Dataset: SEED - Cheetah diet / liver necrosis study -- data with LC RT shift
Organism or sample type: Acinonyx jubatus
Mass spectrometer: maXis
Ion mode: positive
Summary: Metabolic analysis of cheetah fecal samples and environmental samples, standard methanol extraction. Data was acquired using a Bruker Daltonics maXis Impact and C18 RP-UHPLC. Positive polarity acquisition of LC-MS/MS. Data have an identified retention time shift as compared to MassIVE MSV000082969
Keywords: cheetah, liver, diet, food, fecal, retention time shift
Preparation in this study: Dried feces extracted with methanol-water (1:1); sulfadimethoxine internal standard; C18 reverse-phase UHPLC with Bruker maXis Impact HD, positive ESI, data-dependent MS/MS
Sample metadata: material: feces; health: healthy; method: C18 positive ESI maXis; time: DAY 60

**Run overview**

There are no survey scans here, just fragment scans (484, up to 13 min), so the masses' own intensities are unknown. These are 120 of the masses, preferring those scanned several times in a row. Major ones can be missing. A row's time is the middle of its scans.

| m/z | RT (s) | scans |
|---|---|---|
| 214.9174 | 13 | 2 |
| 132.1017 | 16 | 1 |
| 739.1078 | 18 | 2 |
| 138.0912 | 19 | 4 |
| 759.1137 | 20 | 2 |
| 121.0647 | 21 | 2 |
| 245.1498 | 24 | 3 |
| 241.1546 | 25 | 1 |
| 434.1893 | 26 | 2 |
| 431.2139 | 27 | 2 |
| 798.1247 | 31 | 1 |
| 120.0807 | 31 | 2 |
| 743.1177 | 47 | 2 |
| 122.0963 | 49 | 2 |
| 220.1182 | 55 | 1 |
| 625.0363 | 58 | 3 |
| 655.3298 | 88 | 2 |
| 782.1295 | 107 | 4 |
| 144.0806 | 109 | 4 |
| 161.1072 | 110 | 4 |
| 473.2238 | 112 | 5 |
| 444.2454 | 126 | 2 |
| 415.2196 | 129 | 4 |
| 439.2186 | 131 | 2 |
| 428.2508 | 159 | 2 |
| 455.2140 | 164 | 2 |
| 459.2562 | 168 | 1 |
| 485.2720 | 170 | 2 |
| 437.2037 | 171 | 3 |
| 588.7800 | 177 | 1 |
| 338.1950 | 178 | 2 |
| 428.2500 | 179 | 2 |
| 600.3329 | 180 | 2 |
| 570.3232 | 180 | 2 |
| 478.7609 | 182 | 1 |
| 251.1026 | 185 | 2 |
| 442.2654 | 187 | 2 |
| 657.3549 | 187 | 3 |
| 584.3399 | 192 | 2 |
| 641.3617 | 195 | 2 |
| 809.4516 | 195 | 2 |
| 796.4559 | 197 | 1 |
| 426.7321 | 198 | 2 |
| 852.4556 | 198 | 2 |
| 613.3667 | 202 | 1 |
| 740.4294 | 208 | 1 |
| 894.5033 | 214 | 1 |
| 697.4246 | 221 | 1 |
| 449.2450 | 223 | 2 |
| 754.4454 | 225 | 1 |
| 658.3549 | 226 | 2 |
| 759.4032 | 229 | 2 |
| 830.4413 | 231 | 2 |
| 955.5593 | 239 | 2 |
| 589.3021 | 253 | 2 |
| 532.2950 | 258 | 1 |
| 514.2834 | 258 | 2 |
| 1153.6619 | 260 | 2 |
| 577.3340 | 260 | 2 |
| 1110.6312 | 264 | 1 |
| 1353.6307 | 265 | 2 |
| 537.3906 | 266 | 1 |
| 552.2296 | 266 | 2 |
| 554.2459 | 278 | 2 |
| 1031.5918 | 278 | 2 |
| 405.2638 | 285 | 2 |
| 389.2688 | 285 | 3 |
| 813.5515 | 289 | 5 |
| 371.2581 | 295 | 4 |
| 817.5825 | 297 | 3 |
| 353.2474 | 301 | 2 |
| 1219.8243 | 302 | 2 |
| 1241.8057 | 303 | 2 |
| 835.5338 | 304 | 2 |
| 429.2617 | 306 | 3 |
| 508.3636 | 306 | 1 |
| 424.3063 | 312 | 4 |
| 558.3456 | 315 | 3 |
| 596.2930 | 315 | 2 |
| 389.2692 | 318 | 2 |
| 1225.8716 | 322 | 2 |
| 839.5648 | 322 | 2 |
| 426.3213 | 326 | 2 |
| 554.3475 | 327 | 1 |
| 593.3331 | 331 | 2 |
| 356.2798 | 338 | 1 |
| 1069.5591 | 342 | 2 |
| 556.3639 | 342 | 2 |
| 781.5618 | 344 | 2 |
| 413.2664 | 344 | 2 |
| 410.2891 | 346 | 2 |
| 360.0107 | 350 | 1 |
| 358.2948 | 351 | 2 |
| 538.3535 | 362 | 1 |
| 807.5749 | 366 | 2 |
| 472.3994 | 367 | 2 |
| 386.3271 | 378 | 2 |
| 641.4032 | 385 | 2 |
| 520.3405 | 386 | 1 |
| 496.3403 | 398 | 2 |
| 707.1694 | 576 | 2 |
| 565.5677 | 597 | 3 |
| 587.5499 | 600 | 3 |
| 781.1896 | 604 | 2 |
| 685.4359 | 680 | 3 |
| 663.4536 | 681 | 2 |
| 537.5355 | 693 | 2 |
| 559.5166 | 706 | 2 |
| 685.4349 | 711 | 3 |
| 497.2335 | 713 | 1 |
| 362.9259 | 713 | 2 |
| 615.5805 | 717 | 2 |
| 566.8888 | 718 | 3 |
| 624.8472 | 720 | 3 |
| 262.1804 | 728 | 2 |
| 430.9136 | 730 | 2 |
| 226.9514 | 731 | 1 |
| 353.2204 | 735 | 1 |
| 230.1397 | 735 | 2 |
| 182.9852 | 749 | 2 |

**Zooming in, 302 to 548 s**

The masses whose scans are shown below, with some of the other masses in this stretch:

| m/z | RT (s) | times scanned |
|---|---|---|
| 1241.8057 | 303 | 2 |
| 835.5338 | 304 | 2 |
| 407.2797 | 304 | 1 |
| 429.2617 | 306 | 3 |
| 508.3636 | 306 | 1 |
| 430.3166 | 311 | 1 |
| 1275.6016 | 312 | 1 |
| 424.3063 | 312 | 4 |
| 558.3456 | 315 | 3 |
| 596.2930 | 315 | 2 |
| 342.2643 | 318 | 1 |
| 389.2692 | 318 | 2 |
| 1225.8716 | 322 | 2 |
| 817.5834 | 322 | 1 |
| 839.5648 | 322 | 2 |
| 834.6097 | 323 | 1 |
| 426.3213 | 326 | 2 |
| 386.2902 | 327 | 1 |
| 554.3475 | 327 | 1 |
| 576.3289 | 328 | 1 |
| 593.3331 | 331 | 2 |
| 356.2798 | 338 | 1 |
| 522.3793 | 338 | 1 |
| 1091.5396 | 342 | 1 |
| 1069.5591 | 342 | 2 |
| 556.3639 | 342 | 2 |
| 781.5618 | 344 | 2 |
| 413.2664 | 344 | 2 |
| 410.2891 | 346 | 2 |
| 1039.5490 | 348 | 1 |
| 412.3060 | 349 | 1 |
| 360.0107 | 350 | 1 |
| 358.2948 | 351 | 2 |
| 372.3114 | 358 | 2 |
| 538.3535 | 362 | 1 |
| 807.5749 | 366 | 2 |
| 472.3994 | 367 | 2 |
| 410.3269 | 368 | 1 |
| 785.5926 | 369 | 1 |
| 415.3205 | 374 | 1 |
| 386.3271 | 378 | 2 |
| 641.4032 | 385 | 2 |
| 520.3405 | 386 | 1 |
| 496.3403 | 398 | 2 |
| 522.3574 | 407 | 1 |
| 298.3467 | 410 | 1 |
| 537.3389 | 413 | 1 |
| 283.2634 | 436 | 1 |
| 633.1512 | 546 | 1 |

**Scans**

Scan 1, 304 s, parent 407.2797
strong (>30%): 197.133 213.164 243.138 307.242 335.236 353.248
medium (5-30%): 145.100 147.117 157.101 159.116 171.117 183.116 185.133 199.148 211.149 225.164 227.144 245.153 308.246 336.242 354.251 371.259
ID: Putatively 3-alpha-7-beta-12-keto (C24H38O5, [M+H]+): CC(CCC(=O)O)C1CCC2C3C(O)CC4CC(O)CCC4(C)C3CC(=O)C12C. Belongs to Lipids and lipid-like molecules > Steroids and steroid derivatives.
Peaks: 371.259 C24H35O3+ | 353.248 C24H33O2+ | 335.236 C24H31O+ | 307.242 C23H31+ | 245.153 C16H21O2+ | 213.164 C16H21+ | 211.149 C16H19+ | 199.148 C15H19+ | 197.133 C15H17+ | 185.133 C14H17+ | 183.116 C14H15+ | 171.117 C13H15+ | 159.116 C12H15+ | 157.101 C12H13+ | 147.117 C11H15+ | 145.100 C11H13+

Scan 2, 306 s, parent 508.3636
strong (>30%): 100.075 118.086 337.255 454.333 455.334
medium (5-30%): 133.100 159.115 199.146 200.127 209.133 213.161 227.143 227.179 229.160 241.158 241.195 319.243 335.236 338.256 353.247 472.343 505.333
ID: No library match. No formula scored well. Neutral losses: 2 H2O to 472.343, 3 H2O to 454.333. Low-mass fragments fit 118.086 C5H12NO2+, 100.075 C5H10NO+.

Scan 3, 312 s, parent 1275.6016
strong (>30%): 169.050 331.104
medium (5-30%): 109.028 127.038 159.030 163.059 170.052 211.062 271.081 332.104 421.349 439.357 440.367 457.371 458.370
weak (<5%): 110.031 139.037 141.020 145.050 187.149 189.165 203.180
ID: [M+H]+ of C61H94O28; probably Soyasaponin Af, CC(=O)OCC1OC(OC2C(O)COC(OC3C(O)C(C)(C)CC4C5=CCC6C7(C)CCC(OC8OC(C(=O)O)C(O)C(O)C8OC8OC(CO)C(O)C(O)C8O)C(C)(CO)C7CCC6(C)C5(C)CCC43C)C2O)C(OC(C)=O)C(OC(C)=O)C1OC(C)=O or a near isomer. Confidence 0.78. Class: Organooxygen compounds.
Peaks: 439.357 C30H47O2+ | 332.104 C21H16O4+• | 331.104 C14H19O9+ | 271.081 C12H15O7+ | 169.050 C8H9O4+ | 159.030 C6H7O5+ | 145.050 C6H9O4+ | 109.028 C6H5O2+

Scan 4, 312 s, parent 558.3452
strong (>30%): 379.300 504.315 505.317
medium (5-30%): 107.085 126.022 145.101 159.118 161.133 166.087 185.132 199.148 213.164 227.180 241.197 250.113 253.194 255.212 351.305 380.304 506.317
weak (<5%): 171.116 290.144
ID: C29H52NO7S+; most likely C29H51NO7S as [M+H]+. No structure assigned. Confidence 0.90. Class: Steroids and steroid derivatives.
Possible structures for C29H51NO7S [M+H]+ (probability): CC(CCCC(C)C1CCC2C3C(O)CC4CC(O)CCC4(C)C3CC(O)C12C)C(=O)NCCS(=O)(=O)O (44%) | not listed (56%)
Peaks: 504.315 C29H46NO4S+ | 379.300 C27H39O+ | 351.305 C26H39+ | 255.212 C19H27+ | 253.194 C19H25+ | 227.180 C17H23+ | 213.164 C16H21+ | 199.148 C15H19+ | 185.132 C14H17+ | 171.116 C13H15+ | 161.133 C12H17+ | 145.101 C11H13+ | 126.022 C2H8NO3S+ | 107.085 C8H11+

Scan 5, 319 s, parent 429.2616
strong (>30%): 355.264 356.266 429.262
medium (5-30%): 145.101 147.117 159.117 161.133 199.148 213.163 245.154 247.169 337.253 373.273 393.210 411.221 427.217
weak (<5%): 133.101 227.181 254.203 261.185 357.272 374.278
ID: This mass peaks at the same time as that of scan 1, and together they fit one molecule, C24H38O5, as [M+H]+ there and [M+Na]+ here. That would make the ion C24H38NaO5+.
Peaks: 429.262 C24H38NaO5+ (precursor) | 355.264 C24H35O2+ | 337.253 C24H33O+ | 261.185 C17H25O2+ | 247.169 C16H23O2+ | 245.154 C16H21O2+ | 213.163 C16H21+ | 199.148 C15H19+ | 161.133 C12H17+ | 159.117 C12H15+ | 147.117 C11H15+ | 145.101 C11H13+

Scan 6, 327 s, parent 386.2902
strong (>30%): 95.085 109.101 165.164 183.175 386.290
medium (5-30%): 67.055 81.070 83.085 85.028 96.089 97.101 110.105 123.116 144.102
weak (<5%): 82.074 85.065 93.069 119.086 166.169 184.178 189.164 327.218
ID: C21H40NO5+; most likely C21H39NO5 as [M+H]+. No structure assigned. Confidence 0.85.
Peaks: 386.290 C21H40NO5+ (precursor) | 189.164 C14H21+ | 183.175 C12H23O+ | 165.164 C12H21+ | 144.102 C7H14NO2+ | 123.116 C9H15+ | 109.101 C8H13+ | 97.101 C7H13+ | 95.085 C7H11+ | 93.069 C7H9+ | 85.028 C4H5O2+ | 83.085 C6H11+ | 81.070 C6H9+ | 67.055 C5H7+

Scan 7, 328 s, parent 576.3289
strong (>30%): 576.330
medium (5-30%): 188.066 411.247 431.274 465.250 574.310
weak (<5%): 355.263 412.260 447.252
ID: Tentative composition C33H47NNaO6+. Confidence 0.79. Class: Steroids and steroid derivatives.
Possible structures for C33H47NO6 [M+Na]+ (probability): CC(CCC(=O)NC(Cc1ccccc1)C(=O)O)C1CCC2C3C(O)CC4CC(O)CCC4(C)C3CC(=O)C12C (in silico) (12%) | CC(CCC(=O)NC(Cc1ccccc1)C(=O)O)C1CCC2C3C(O)CC4CC(=O)CCC4(C)C3CC(O)C12C (in silico) (4%) | not listed (84%)
Peaks: 576.330 C33H47NNaO6+ (precursor) | 412.260 C27H35NNaO+ | 355.263 C24H35O2+

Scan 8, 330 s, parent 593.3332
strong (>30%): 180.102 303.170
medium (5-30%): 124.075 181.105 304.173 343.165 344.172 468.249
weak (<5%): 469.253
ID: [M+H]+ of C33H44N4O6; best candidate, uncertain: Urobilinogen, CCC1=C(C)C(Cc2[nH]c(Cc3[nH]c(CC4NC(=O)C(C)=C4CC)c(C)c3CCC(=O)O)c(CCC(=O)O)c2C)NC1=O. Confidence 0.69. Class: Tetrapyrroles and derivatives.
Possible structures for C33H44N4O6 [M+H]+ (probability): Urobilinogen, CCC1=C(C)C(Cc2[nH]c(Cc3[nH]c(CC4NC(=O)C(C)=C4CC)c(C)c3CCC(=O)O)c(CCC(=O)O)c2C)NC1=O (69%) | CCC1=C(C)C(Cc2[nH]c(Cc3[nH]c(CC4NC(=O)C(CC)=C4C)c(C)c3CCC(=O)O)c(CCC(=O)O)c2C)NC1=O (6%) | not listed (25%)
Peaks: 468.249 C26H34N3O5+ | 343.165 C19H23N2O4+ | 303.170 C17H23N2O3+ | 180.102 C10H14NO2+ | 124.075 C7H10NO+

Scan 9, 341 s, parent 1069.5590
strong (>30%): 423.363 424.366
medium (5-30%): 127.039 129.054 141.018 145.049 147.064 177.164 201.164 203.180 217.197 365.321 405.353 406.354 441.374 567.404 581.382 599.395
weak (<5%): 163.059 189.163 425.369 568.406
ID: [M+H]+ of C54H84O21; probably Soyasaponin bg, CC1=C(O)C(=O)CC(OC2CC(C)(C)CC3C4=CCC5C6(C)CCC(OC7OC(C(=O)O)C(O)C(O)C7OC7OC(CO)C(O)C(O)C7OC7OC(C)C(O)C(O)C7O)C(C)(CO)C6CCC5(C)C4(C)CCC23C)O1 or a near isomer. Confidence 0.72.
Peaks: 599.395 C36H55O7+ | 441.374 C30H49O2+ | 423.363 C30H47O+ | 365.321 C27H41+ | 203.180 C15H23+ | 201.164 C15H21+ | 189.163 C14H21+ | 177.164 C13H21+ | 147.064 C6H11O4+ | 145.049 C6H9O4+ | 141.018 C6H5O4+ | 129.054 C6H9O3+ | 127.039 C6H7O3+

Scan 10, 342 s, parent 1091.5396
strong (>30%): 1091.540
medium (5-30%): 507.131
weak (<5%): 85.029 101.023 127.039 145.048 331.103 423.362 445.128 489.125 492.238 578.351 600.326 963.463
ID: Elutes with scan 9, and the two masses fit one molecule, C54H84O21, as [M+H]+ there and [M+Na]+ here. [M+Na]+ of C54H84O21; a weak lead is Soyasaponin bg, CC1=C(O)C(=O)CC(OC2CC(C)(C)CC3C4=CCC5C6(C)CCC(OC7OC(C(=O)O)C(O)C(O)C7OC7OC(CO)C(O)C(O)C7OC7OC(C)C(O)C(O)C7O)C(C)(CO)C6CCC5(C)C4(C)CCC23C)O1 or something close to it. Confidence 0.68.
Peaks: 1091.540 C54H84NaO21+ (precursor) | 507.131 C18H28NaO15+ | 445.128 C26H21O7+ | 423.362 C30H47O+ | 331.103 C14H19O9+ | 127.039 C6H7O3+ | 101.023 C4H5O3+ | 85.029 C4H5O2+

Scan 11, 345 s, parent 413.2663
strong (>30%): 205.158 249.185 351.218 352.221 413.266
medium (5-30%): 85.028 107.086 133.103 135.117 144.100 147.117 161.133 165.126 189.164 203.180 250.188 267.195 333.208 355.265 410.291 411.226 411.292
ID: Tentative composition C24H38NaO4+.

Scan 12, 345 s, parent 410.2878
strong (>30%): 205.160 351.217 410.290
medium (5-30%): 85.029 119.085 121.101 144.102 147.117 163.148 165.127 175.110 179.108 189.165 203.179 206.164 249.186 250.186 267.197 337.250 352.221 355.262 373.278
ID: Tentative composition C21H41NNaO5+. Another ion of the same compound would help confirm this.

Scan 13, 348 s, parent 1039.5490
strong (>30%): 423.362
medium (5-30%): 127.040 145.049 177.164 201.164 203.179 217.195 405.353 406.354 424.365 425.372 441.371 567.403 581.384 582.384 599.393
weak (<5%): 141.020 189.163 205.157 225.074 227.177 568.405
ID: [M+H]+ of C53H82O20; probably 3-Rha(1-2)Ara(1-2)GluA-22-DDMP Soyasaponenol B (NMR), CC1=C(O)C(=O)CC(OC2CC(C)(C)CC3C4=CCC5C6(C)CCC(OC7OC(C(=O)O)C(O)C(O)C7OC7OCC(O)C(O)C7OC7OC(C)C(O)C(O)C7O)C(C)(CO)C6CCC5(C)C4(C)CCC23C)O1 or a near isomer. Confidence 0.80. Class: Organooxygen compounds.
Peaks: 599.393 C36H55O7+ | 581.384 C36H53O6+ | 441.371 C30H49O2+ | 423.362 C30H47O+ | 405.353 C30H45+ | 217.195 C16H25+ | 203.179 C15H23+ | 201.164 C15H21+ | 189.163 C14H21+ | 177.164 C13H21+ | 145.049 C6H9O4+ | 127.040 C6H7O3+

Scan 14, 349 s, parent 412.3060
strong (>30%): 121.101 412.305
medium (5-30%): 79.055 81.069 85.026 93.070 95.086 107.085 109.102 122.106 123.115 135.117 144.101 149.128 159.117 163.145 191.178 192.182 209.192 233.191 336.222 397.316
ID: Tentatively the lipid CAR 16:2;O (C23H41NO5, [M+H]+). Confidence 0.53.
Peaks: 412.305 C23H42NO5+ (precursor) | 159.117 C12H15+ | 144.101 C7H14NO2+ | 135.117 C10H15+ | 121.101 C9H13+ | 109.102 C8H13+ | 107.085 C8H11+ | 95.086 C7H11+ | 93.070 C7H9+ | 79.055 C6H7+

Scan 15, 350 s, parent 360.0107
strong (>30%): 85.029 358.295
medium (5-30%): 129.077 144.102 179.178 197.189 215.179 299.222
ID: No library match. No formula scored well. Low-mass fragments fit 144.102 C7H14NO2+, 85.029 C4H5O2+.

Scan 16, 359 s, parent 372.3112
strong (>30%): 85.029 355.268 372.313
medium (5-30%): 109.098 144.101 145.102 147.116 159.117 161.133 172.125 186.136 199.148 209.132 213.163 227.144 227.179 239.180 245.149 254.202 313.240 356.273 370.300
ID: Composition C21H42NO4+; not identified further.

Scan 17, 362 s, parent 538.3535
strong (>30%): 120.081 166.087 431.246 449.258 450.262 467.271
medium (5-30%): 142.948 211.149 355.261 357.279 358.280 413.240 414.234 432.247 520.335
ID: Composition C33H48NO5+; not identified further. A better scan would help confirm this.

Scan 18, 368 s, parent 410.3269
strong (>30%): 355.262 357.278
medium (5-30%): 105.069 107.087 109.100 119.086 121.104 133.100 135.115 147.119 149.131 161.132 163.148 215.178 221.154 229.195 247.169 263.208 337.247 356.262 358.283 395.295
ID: Composition C24H44NO4+; not identified further. A better scan would help confirm this.

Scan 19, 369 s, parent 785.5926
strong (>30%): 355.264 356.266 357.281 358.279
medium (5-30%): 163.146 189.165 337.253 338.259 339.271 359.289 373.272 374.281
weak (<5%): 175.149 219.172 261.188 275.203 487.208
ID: Composition C48H81O8+; not identified further. A better scan would help confirm this.

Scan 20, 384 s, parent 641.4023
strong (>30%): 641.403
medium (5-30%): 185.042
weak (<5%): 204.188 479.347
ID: Tentative composition C36H58NaO8+. Confidence 0.72.
Possible structures for C36H58O8 [M+Na]+ (probability): CC1(C)CCC2(C(=O)OC3OC(CO)C(O)C(O)C3O)CCC3(C)C(=CCC4C5(C)CCC(O)C(C)(C)C5CCC43C)C2C1 (6%) | Clavaric acid, CC(CCC(O)C(C)(C)O)C1CCC2(C)C3=C(CCC12C)C1(C)CC(OC(=O)CC(C)(O)CC(=O)O)C(=O)C(C)(C)C1CC3 (5%) | CC1CCC2(C(=O)OC3OC(CO)C(O)C(O)C3O)CCC3(C)C(=CCC4C5(C)CCCC(C)(C)C5CCC43C)C2C1(C)O (3%) | not listed (86%)
Peaks: 641.403 C36H58NaO8+ (precursor) | 204.188 C15H24+• | 185.042 C6H10NaO5+

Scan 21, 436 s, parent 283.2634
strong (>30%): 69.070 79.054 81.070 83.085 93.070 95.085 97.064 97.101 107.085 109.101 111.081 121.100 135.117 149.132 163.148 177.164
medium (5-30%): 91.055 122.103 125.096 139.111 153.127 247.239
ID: C18H35O2+; most likely C18H34O2 as [M+H]+. No structure assigned. Confidence 0.86. Class: Fatty Acyls.
Peaks: 153.127 C10H17O+ | 149.132 C11H17+ | 139.111 C9H15O+ | 135.117 C10H15+ | 125.096 C8H13O+ | 121.100 C9H13+ | 111.081 C7H11O+ | 109.101 C8H13+ | 107.085 C8H11+ | 97.101 C7H13+ | 95.085 C7H11+ | 93.070 C7H9+ | 91.055 C7H7+ | 83.085 C6H11+ | 81.070 C6H9+ | 79.054 C6H7+ | 69.070 C5H9+

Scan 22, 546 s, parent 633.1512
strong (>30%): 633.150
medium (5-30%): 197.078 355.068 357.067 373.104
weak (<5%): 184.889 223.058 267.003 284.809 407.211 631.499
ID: Reads as siloxane background ion. A better scan would help confirm this. Confidence 0.93.

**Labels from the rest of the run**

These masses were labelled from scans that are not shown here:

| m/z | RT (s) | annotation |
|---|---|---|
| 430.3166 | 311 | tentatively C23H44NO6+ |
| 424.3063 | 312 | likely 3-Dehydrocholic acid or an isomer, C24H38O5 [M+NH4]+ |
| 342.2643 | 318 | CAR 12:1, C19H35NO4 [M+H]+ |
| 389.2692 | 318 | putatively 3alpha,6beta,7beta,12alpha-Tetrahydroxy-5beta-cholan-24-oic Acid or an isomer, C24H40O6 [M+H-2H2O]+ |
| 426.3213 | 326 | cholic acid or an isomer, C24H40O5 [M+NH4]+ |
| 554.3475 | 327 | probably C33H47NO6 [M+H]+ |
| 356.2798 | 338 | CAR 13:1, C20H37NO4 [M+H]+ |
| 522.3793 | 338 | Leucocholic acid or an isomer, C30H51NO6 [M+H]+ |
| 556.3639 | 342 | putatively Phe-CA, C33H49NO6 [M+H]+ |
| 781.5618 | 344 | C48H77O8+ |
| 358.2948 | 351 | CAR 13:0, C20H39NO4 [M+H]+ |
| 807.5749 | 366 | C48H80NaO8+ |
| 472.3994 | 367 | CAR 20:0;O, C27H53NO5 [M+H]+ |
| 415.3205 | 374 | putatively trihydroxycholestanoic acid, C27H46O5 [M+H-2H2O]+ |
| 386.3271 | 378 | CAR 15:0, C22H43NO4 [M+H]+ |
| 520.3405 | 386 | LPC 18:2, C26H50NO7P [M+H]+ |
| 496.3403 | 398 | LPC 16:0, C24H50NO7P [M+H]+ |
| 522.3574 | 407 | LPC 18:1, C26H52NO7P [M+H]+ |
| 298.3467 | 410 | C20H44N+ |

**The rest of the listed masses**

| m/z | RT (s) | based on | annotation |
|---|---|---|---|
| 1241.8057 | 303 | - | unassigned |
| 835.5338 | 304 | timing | probably [2M+Na]+ of the molecule that gives 407.2797 (putatively 3-alpha-7-beta-12-keto) |
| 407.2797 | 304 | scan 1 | putatively 3-alpha-7-beta-12-keto, C24H38O5 [M+H]+ |
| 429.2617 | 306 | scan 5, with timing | probably [M+Na]+ of the molecule that gives 407.2797 (putatively 3-alpha-7-beta-12-keto) |
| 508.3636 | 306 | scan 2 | unassigned |
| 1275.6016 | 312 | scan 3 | likely Soyasaponin Af or an isomer, C61H94O28 [M+H]+ |
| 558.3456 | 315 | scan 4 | probably C29H51NO7S [M+H]+ |
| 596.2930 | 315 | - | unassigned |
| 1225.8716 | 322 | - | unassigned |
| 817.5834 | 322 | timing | probably [2M+H]+ of the molecule that gives 426.3213 (cholic acid or an isomer) |
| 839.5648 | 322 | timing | probably [2M+Na]+ of the molecule that gives 426.3213 (cholic acid or an isomer) |
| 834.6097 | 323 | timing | probably [2M+NH4]+ of the molecule that gives 426.3213 (cholic acid or an isomer) |
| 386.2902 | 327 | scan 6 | probably C21H39NO5 [M+H]+ |
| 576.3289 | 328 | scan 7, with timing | probably [M+Na]+ of the molecule that gives 554.3475 (C33H47NO6) |
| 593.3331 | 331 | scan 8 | tentatively Urobilinogen, C33H44N4O6 [M+H]+ |
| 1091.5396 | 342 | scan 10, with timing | probably [M+Na]+ of the molecule that gives 1069.5591 (likely Soyasaponin bg or an isomer) |
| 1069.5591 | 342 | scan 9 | likely Soyasaponin bg or an isomer, C54H84O21 [M+H]+ |
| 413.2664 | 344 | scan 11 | tentatively C24H38NaO4+ |
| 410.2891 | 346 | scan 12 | tentatively C21H41NNaO5+ |
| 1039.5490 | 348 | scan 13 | likely 3-Rha(1-2)Ara(1-2)GluA-22-DDMP Soyasaponenol B (NMR) or an isomer, C53H82O20 [M+H]+ |
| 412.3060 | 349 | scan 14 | tentatively CAR 16:2;O, C23H41NO5 [M+H]+ |
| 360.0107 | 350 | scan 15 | unassigned |
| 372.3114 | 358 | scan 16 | probably C21H42NO4+ |
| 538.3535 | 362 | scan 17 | probably C33H48NO5+ |
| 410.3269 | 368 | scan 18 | probably C24H44NO4+ |
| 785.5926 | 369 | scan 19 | probably C48H81O8+ |
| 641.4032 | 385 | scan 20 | tentatively C36H58NaO8+ |
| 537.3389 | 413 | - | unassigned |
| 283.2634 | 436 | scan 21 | probably C18H34O2 [M+H]+ |
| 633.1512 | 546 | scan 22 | probably a siloxane background ion |

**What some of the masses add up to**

- At 304 s, 3 masses probably come from one molecule, putatively 3-alpha-7-beta-12-keto (C24H38O5): 407.2797 [M+H]+, 429.2617 [M+Na]+ and 835.5338 [2M+Na]+.
- At 326 s, 4 masses probably come from one molecule, cholic acid or an isomer (C24H40O5): 426.3213 [M+NH4]+, 817.5834 [2M+H]+, 839.5648 [2M+Na]+ and 834.6097 [2M+NH4]+.
- At 327 s, 2 masses probably come from one molecule, C33H47NO6: 554.3475 [M+H]+ and 576.3289 [M+Na]+.
- At 342 s, 2 masses probably come from one molecule, likely Soyasaponin bg or an isomer (C54H84O21): 1069.5591 [M+H]+ and 1091.5396 [M+Na]+.